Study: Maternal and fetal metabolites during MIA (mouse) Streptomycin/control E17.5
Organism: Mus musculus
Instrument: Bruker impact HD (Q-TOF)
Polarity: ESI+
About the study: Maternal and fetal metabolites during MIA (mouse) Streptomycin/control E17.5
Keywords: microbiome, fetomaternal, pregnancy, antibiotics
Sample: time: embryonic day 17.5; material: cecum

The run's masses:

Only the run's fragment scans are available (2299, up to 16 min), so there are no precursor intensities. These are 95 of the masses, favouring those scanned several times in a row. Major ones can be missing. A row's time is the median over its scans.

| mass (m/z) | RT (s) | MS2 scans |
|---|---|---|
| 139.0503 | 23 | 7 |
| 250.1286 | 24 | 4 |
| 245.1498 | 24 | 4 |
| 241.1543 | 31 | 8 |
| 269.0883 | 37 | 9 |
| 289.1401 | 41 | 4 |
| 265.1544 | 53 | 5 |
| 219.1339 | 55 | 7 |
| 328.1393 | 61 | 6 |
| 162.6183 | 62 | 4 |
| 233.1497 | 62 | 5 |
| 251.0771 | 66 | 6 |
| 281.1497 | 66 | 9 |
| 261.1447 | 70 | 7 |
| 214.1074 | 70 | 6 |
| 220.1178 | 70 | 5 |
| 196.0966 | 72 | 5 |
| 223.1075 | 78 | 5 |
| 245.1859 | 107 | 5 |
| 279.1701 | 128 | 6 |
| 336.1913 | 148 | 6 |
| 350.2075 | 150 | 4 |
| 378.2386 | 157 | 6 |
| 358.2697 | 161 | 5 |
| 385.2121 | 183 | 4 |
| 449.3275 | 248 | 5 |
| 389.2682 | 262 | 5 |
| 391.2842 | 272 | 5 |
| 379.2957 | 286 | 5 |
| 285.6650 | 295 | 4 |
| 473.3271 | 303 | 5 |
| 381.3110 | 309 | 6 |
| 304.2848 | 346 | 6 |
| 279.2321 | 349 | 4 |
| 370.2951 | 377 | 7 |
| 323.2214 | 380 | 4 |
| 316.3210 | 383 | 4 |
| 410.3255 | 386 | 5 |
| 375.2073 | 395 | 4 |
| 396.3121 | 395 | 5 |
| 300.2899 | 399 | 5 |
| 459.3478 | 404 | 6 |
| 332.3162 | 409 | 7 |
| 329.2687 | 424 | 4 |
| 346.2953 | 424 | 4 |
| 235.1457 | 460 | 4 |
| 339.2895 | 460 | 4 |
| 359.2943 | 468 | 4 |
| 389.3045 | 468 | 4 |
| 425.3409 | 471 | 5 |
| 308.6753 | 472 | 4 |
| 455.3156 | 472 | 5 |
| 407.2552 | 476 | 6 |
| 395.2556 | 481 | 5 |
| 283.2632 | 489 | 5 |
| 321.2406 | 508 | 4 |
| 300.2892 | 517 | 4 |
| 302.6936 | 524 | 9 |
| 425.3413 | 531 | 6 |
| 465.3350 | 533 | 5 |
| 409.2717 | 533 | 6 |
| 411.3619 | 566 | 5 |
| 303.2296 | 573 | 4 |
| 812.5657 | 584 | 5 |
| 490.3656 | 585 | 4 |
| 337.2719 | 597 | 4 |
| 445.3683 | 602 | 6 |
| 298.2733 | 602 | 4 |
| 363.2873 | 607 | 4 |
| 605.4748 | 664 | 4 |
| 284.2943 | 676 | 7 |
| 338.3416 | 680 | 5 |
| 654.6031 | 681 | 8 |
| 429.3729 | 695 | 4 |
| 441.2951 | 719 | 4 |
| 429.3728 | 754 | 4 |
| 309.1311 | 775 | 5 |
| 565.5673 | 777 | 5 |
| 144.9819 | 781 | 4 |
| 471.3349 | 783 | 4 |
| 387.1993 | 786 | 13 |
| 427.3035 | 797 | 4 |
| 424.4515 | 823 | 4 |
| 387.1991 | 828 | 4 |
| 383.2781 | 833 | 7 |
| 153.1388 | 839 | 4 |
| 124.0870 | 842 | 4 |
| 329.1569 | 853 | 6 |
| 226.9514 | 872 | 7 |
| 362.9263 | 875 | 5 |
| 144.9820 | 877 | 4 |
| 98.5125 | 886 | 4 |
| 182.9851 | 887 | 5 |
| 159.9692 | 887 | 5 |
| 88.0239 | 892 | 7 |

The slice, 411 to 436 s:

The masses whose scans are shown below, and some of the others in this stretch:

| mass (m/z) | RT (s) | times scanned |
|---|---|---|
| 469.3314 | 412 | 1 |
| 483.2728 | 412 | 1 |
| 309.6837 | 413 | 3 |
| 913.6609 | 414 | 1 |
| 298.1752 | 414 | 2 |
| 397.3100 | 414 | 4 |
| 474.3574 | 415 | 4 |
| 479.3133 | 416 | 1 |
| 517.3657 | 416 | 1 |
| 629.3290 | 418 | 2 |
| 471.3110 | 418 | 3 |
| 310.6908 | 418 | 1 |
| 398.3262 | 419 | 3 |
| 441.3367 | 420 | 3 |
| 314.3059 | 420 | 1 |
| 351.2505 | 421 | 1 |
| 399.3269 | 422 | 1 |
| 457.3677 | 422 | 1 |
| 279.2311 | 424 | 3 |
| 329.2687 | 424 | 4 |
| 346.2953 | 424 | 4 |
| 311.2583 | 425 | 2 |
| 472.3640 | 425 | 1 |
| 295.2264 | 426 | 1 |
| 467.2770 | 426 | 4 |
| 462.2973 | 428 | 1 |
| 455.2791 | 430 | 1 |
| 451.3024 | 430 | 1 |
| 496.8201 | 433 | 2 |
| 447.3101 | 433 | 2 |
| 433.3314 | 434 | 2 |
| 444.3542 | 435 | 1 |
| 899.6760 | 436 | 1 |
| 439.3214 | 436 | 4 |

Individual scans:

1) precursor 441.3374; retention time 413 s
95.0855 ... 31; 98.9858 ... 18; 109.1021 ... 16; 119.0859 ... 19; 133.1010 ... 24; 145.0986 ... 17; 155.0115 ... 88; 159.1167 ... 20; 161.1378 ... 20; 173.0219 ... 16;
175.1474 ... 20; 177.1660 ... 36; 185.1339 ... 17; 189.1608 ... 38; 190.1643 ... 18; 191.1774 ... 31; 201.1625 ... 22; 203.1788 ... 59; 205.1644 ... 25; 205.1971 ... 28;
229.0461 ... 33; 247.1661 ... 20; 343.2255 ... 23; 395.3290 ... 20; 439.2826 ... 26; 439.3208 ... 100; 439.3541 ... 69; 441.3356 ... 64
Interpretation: Ion formula C29H45O3+; adduct and structure open.

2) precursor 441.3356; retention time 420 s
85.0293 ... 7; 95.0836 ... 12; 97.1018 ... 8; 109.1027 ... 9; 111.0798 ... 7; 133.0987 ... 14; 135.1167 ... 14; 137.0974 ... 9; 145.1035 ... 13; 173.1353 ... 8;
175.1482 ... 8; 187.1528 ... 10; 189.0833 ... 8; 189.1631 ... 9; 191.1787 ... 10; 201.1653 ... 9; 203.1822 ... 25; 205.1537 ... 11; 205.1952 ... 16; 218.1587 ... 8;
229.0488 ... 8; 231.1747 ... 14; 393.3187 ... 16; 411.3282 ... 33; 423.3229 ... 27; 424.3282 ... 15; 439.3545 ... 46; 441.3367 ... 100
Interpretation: Best ion formula, uncertain: C29H45O3+.

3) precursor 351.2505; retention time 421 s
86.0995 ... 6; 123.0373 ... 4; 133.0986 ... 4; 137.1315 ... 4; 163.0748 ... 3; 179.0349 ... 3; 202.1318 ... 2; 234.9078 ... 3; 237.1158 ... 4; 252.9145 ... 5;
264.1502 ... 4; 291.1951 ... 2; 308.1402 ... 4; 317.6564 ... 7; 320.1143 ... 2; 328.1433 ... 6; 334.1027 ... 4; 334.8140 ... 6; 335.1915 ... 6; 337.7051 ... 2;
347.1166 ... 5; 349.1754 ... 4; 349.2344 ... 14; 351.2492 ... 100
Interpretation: Ion formula C19H36NaO4+; adduct and structure open. Another ion of the same compound would help confirm this.

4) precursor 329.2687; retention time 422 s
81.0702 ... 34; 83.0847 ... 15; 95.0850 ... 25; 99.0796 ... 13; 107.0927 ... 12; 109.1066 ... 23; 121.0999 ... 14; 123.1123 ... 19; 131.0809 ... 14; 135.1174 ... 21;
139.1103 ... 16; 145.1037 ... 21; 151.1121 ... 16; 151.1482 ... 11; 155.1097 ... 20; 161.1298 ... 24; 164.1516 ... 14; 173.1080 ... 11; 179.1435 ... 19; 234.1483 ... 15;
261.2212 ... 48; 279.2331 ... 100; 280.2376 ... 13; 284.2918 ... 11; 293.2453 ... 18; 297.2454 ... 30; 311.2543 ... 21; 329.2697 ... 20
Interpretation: Ion formula C19H37O4+; adduct and structure open.
Peak assignments: 329.2697 C19H37O4+ (precursor); 293.2453 C19H33O2+ (2 H2O lost); 279.2331 C18H31O2+; 261.2212 C18H29O+; 179.1435 C12H19O+; 151.1482 C11H19+; 151.1121 C10H15O+; 135.1174 C10H15+; 121.0999 C9H13+; 99.0796 C6H11O+; 95.0850 C7H11+; 83.0847 C6H11+; 81.0702 C6H9+

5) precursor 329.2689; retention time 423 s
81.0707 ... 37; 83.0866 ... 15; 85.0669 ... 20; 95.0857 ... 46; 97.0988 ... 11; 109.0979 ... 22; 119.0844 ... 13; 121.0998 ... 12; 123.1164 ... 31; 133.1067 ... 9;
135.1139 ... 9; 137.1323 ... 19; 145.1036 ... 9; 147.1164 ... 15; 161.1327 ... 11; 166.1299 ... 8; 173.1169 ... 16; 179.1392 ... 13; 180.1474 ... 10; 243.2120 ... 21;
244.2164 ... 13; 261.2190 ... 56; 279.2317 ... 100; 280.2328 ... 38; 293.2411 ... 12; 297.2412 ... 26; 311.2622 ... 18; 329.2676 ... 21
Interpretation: Ion formula C19H37O4+; adduct and structure open.
Peak assignments: 329.2676 C19H37O4+ (precursor); 297.2412 C18H33O3+ (CH4O lost); 279.2317 C18H31O2+; 243.2120 C18H27+; 173.1169 C9H17O3+; 161.1327 C12H17+; 147.1164 C11H15+; 137.1323 C10H17+; 123.1164 C9H15+; 119.0844 C9H11+; 95.0857 C7H11+; 83.0866 C6H11+; 81.0707 C6H9+

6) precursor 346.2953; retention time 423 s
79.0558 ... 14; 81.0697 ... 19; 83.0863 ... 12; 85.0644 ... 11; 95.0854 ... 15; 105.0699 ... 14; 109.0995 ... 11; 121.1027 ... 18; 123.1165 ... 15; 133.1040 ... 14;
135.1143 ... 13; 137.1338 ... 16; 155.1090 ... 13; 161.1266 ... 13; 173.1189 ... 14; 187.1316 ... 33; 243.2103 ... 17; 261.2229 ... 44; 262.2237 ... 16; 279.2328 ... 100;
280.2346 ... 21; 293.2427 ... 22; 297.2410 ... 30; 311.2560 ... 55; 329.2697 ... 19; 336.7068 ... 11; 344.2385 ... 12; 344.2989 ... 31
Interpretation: Ion C19H40NO4+, likely [M+NH4]+ of C19H36O4; structure open.
Peak assignments: 329.2697 C19H37O4+ (NH3 lost); 311.2560 C19H35O3+ (H2O + NH3 lost); 297.2410 C18H33O3+; 279.2328 C18H31O2+; 261.2229 C18H29O+; 243.2103 C18H27+; 187.1316 C10H19O3+; 137.1338 C10H17+; 123.1165 C9H15+; 105.0699 C8H9+; 95.0854 C7H11+; 85.0644 C5H9O+; 83.0863 C6H11+; 81.0697 C6H9+

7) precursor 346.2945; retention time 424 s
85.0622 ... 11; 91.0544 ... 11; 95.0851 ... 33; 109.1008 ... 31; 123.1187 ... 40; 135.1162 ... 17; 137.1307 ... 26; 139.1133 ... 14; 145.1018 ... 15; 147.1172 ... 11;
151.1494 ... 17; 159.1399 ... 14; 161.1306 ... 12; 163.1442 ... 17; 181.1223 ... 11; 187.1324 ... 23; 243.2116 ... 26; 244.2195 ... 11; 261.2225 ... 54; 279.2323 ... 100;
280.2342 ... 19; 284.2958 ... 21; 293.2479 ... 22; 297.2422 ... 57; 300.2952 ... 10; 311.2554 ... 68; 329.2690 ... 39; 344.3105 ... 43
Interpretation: Ion formula C19H40NO4+; adduct and structure open.
Peak assignments: 329.2690 C19H37O4+ (NH3 lost); 297.2422 C18H33O3+; 293.2479 C19H33O2+ (2 H2O + NH3 lost); 284.2958 C18H38NO+ (CH2O3 lost); 279.2323 C18H31O2+; 261.2225 C18H29O+; 243.2116 C18H27+; 187.1324 C10H19O3+; 181.1223 C11H17O2+; 151.1494 C11H19+; 147.1172 C11H15+; 145.1018 C11H13+; 135.1162 C10H15+; 109.1008 C8H13+; 95.0851 C7H11+; 91.0544 C7H7+

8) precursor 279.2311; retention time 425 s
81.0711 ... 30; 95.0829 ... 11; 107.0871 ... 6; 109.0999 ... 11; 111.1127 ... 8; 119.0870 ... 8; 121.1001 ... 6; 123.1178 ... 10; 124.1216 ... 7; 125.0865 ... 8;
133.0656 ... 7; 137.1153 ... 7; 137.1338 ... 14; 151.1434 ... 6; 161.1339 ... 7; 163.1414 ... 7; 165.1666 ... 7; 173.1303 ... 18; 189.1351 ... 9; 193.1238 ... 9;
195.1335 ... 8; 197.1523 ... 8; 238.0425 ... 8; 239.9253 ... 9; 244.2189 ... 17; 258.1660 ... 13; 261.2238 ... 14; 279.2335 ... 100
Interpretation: Best ion formula, uncertain: C18H31O2+.

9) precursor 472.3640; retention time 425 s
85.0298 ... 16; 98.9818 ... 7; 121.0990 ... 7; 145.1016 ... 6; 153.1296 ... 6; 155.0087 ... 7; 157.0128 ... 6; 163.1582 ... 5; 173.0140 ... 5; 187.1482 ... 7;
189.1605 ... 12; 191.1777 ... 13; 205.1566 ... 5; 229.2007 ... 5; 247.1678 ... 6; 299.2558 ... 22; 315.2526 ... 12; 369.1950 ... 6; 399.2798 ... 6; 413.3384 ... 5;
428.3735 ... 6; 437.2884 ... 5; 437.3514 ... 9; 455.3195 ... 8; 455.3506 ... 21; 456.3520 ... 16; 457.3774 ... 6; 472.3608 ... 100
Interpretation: Mass differences fit CO2 to 428.3735. Fragments with one fitting formula: 145.1016 C11H13+, 85.0298 C4H5O2+. No formula scored well. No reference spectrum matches.

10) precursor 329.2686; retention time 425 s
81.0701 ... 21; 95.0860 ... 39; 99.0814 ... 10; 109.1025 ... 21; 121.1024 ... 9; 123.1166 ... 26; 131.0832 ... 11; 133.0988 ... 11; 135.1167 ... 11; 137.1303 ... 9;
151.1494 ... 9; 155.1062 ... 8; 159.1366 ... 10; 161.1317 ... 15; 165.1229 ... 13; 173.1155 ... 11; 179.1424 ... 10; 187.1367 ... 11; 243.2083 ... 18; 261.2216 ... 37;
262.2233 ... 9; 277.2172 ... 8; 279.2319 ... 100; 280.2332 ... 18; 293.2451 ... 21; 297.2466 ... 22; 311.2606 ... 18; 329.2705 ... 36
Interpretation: Elutes with scan 6, and together they fit one molecule, C19H36O4, as [M+NH4]+ there and [M+H]+ here. The ion is then C19H37O4+.
Peak assignments: 329.2705 C19H37O4+ (precursor); 311.2606 C19H35O3+ (H2O lost); 293.2451 C19H33O2+ (2 H2O lost); 279.2319 C18H31O2+; 277.2172 C18H29O2+; 261.2216 C18H29O+; 179.1424 C12H19O+; 161.1317 C12H17+; 155.1062 C9H15O2+; 151.1494 C11H19+; 135.1167 C10H15+; 123.1166 C9H15+; 121.1024 C9H13+; 109.1025 C8H13+; 99.0814 C6H11O+; 95.0860 C7H11+; 81.0701 C6H9+

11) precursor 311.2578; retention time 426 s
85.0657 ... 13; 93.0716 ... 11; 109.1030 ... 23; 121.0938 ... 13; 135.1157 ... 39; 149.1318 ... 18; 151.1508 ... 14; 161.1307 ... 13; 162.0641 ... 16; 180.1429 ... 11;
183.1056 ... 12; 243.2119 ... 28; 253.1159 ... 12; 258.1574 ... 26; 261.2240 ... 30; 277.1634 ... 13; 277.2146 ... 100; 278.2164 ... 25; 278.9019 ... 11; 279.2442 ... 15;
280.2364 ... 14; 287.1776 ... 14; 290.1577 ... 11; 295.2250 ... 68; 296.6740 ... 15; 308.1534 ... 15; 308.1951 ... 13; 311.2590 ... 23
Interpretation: Best ion formula, uncertain: C19H35O3+. Much of the strong signal is not assigned to this ion.

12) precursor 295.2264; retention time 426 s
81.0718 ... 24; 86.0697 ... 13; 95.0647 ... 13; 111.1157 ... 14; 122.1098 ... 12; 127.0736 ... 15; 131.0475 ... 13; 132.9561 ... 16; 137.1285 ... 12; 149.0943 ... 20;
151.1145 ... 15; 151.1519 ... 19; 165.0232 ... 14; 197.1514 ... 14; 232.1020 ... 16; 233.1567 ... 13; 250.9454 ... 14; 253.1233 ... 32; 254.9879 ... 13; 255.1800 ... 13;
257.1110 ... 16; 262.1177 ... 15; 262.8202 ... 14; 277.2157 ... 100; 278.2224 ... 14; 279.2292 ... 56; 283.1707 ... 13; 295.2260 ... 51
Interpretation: Best ion formula, uncertain: C18H31O3+. Much of the strong signal is not assigned to this ion.

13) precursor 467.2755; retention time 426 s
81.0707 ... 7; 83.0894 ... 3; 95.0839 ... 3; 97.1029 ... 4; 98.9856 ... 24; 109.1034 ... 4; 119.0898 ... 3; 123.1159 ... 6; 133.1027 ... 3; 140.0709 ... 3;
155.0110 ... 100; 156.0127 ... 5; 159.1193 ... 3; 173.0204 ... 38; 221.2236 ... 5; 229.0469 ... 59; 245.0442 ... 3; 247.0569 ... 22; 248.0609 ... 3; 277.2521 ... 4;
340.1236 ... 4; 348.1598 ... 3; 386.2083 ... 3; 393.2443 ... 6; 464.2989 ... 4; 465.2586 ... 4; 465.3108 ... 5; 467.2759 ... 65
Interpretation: A weak lead: LPG O-16:2, C22H43O8P, [M+H]+.
Peak assignments: 467.2759 C22H44O8P+ (precursor); 247.0569 C6H16O8P+; 229.0469 C6H14O7P+; 173.0204 C3H10O6P+; 155.0110 C3H8O5P+; 123.1159 C9H15+; 81.0707 C6H9+

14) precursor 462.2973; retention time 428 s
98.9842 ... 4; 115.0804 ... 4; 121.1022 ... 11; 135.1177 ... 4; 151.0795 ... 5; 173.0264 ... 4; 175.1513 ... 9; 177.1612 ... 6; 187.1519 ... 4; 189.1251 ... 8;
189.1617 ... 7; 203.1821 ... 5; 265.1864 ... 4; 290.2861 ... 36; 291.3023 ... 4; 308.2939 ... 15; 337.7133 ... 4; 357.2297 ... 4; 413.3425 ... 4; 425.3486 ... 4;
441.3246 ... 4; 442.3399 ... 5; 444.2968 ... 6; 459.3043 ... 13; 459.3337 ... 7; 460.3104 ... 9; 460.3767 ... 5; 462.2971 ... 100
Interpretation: Best ion formula, uncertain: C23H45NO6P+. A better scan would help confirm this.

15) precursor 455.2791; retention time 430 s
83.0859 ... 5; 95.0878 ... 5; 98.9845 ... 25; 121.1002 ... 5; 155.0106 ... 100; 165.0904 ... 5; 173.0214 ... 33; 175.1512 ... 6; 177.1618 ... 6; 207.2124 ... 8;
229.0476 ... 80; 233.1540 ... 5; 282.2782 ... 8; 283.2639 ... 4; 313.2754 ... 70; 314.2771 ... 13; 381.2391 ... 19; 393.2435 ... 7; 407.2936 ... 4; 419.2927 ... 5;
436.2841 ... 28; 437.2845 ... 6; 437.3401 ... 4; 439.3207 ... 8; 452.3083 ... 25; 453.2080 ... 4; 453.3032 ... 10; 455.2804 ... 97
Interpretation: Ion C21H44O8P+, likely [M+H]+ of C21H43O8P; structure open. Likely class: Glycerophospholipids.
Peak assignments: 455.2804 C21H44O8P+ (precursor); 393.2435 C19H38O6P+ (C2H6O2 lost); 381.2391 C18H38O6P+ (C3H6O2 lost); 313.2754 C19H37O3+; 283.2639 C18H35O2+; 233.1540 C15H21O2+; 229.0476 C6H14O7P+; 207.2124 C15H27+; 173.0214 C3H10O6P+; 165.0904 C10H13O2+; 155.0106 C3H8O5P+; 121.1002 C9H13+; 98.9845 H4O4P+; 83.0859 C6H11+

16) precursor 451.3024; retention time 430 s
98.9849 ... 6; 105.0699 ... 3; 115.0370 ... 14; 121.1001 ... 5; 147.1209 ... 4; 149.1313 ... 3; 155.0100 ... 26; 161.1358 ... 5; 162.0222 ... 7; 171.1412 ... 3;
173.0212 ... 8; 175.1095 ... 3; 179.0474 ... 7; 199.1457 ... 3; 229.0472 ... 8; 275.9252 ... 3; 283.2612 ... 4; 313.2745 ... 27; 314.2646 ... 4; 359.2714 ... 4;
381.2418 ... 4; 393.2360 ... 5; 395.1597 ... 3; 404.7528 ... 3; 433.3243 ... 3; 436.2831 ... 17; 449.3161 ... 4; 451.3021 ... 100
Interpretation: Fragments with one fitting formula: 105.0699 C8H9+. No formula scored well. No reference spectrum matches.

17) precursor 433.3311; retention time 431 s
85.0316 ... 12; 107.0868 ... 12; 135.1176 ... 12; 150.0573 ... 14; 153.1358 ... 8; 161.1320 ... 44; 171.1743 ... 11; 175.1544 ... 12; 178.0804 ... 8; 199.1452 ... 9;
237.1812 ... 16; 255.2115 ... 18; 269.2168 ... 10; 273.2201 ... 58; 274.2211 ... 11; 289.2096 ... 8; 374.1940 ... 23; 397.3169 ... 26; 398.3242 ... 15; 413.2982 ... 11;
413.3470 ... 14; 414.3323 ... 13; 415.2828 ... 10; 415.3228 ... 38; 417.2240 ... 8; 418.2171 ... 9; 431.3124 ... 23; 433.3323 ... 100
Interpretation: Ion formula C27H45O4+; adduct and structure open.

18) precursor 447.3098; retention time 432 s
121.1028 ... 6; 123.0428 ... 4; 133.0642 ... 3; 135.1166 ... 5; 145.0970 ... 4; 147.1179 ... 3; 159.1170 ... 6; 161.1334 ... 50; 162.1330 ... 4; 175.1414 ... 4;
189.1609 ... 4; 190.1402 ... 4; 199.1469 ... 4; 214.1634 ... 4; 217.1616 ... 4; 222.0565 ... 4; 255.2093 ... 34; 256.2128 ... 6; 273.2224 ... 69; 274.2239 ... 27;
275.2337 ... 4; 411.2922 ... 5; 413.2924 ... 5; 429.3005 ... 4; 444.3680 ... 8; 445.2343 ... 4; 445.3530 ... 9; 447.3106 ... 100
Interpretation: Ion C27H43O5+, likely [M+H]+ of C27H42O5; structure open.
Peak assignments: 447.3106 C27H43O5+ (precursor); 429.3005 C27H41O4+ (H2O lost); 411.2922 C27H39O3+ (2 H2O lost); 273.2224 C19H29O+; 255.2093 C19H27+; 199.1469 C15H19+; 161.1334 C12H17+; 159.1170 C12H15+; 147.1179 C11H15+; 135.1166 C10H15+; 133.0642 C9H9O+; 123.0428 C7H7O2+

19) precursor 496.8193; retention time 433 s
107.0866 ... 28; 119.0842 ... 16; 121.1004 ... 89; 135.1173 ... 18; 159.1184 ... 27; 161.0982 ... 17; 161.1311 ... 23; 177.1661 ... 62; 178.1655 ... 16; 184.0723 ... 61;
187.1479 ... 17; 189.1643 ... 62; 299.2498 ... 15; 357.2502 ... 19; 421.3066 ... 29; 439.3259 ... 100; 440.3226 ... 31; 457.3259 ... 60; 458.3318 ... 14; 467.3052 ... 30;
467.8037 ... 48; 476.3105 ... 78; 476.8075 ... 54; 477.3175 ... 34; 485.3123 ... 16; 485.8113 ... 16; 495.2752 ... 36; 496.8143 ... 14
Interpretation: Fragments with one fitting formula: 135.1173 C10H15+, 107.0866 C8H11+. No formula scored well. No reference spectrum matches.

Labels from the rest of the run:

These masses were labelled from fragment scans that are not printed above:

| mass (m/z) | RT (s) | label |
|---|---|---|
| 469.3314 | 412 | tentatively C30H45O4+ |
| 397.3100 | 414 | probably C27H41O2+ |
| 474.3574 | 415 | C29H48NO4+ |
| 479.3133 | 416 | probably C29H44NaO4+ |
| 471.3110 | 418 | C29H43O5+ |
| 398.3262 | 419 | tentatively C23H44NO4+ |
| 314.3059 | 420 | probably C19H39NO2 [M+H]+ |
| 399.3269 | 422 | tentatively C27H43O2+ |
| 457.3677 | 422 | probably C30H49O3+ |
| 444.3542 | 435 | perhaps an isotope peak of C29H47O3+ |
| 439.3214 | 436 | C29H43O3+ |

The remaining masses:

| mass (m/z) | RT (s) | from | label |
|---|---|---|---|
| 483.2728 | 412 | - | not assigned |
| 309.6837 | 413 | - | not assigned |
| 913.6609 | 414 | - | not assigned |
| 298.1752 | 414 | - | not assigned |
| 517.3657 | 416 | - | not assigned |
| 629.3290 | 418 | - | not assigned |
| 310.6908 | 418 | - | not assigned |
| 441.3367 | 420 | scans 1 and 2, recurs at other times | probably C29H45O3+ (perhaps background, or a peak's tail) |
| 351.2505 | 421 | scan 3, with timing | probably [M+Na]+ of the molecule that gives 346.2953 (C19H36O4) |
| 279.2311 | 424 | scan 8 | tentatively C18H31O2+ |
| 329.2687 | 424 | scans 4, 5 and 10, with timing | probably [M+H]+ of the molecule that gives 346.2953 (C19H36O4) |
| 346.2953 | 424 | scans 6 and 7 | probably C19H36O4 [M+NH4]+ |
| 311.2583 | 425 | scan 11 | tentatively C19H35O3+ (the spectrum may be mixed) |
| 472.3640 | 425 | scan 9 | not assigned |
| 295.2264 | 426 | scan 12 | tentatively C18H31O3+ (the spectrum may be mixed) |
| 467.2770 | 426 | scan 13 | tentatively LPG O-16:2, C22H43O8P [M+H]+ |
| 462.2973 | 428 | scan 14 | tentatively C23H45NO6P+ |
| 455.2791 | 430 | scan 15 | probably C21H43O8P [M+H]+ |
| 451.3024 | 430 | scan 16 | not assigned |
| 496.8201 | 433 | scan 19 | not assigned |
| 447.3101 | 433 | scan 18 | probably C27H42O5 [M+H]+ |
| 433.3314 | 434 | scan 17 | probably C27H45O4+ |
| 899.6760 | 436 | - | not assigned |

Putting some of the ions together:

- At 424 s, 3 masses probably come from one molecule, C19H36O4: 346.2953 [M+NH4]+, 329.2687 [M+H]+ and 351.2505 [M+Na]+.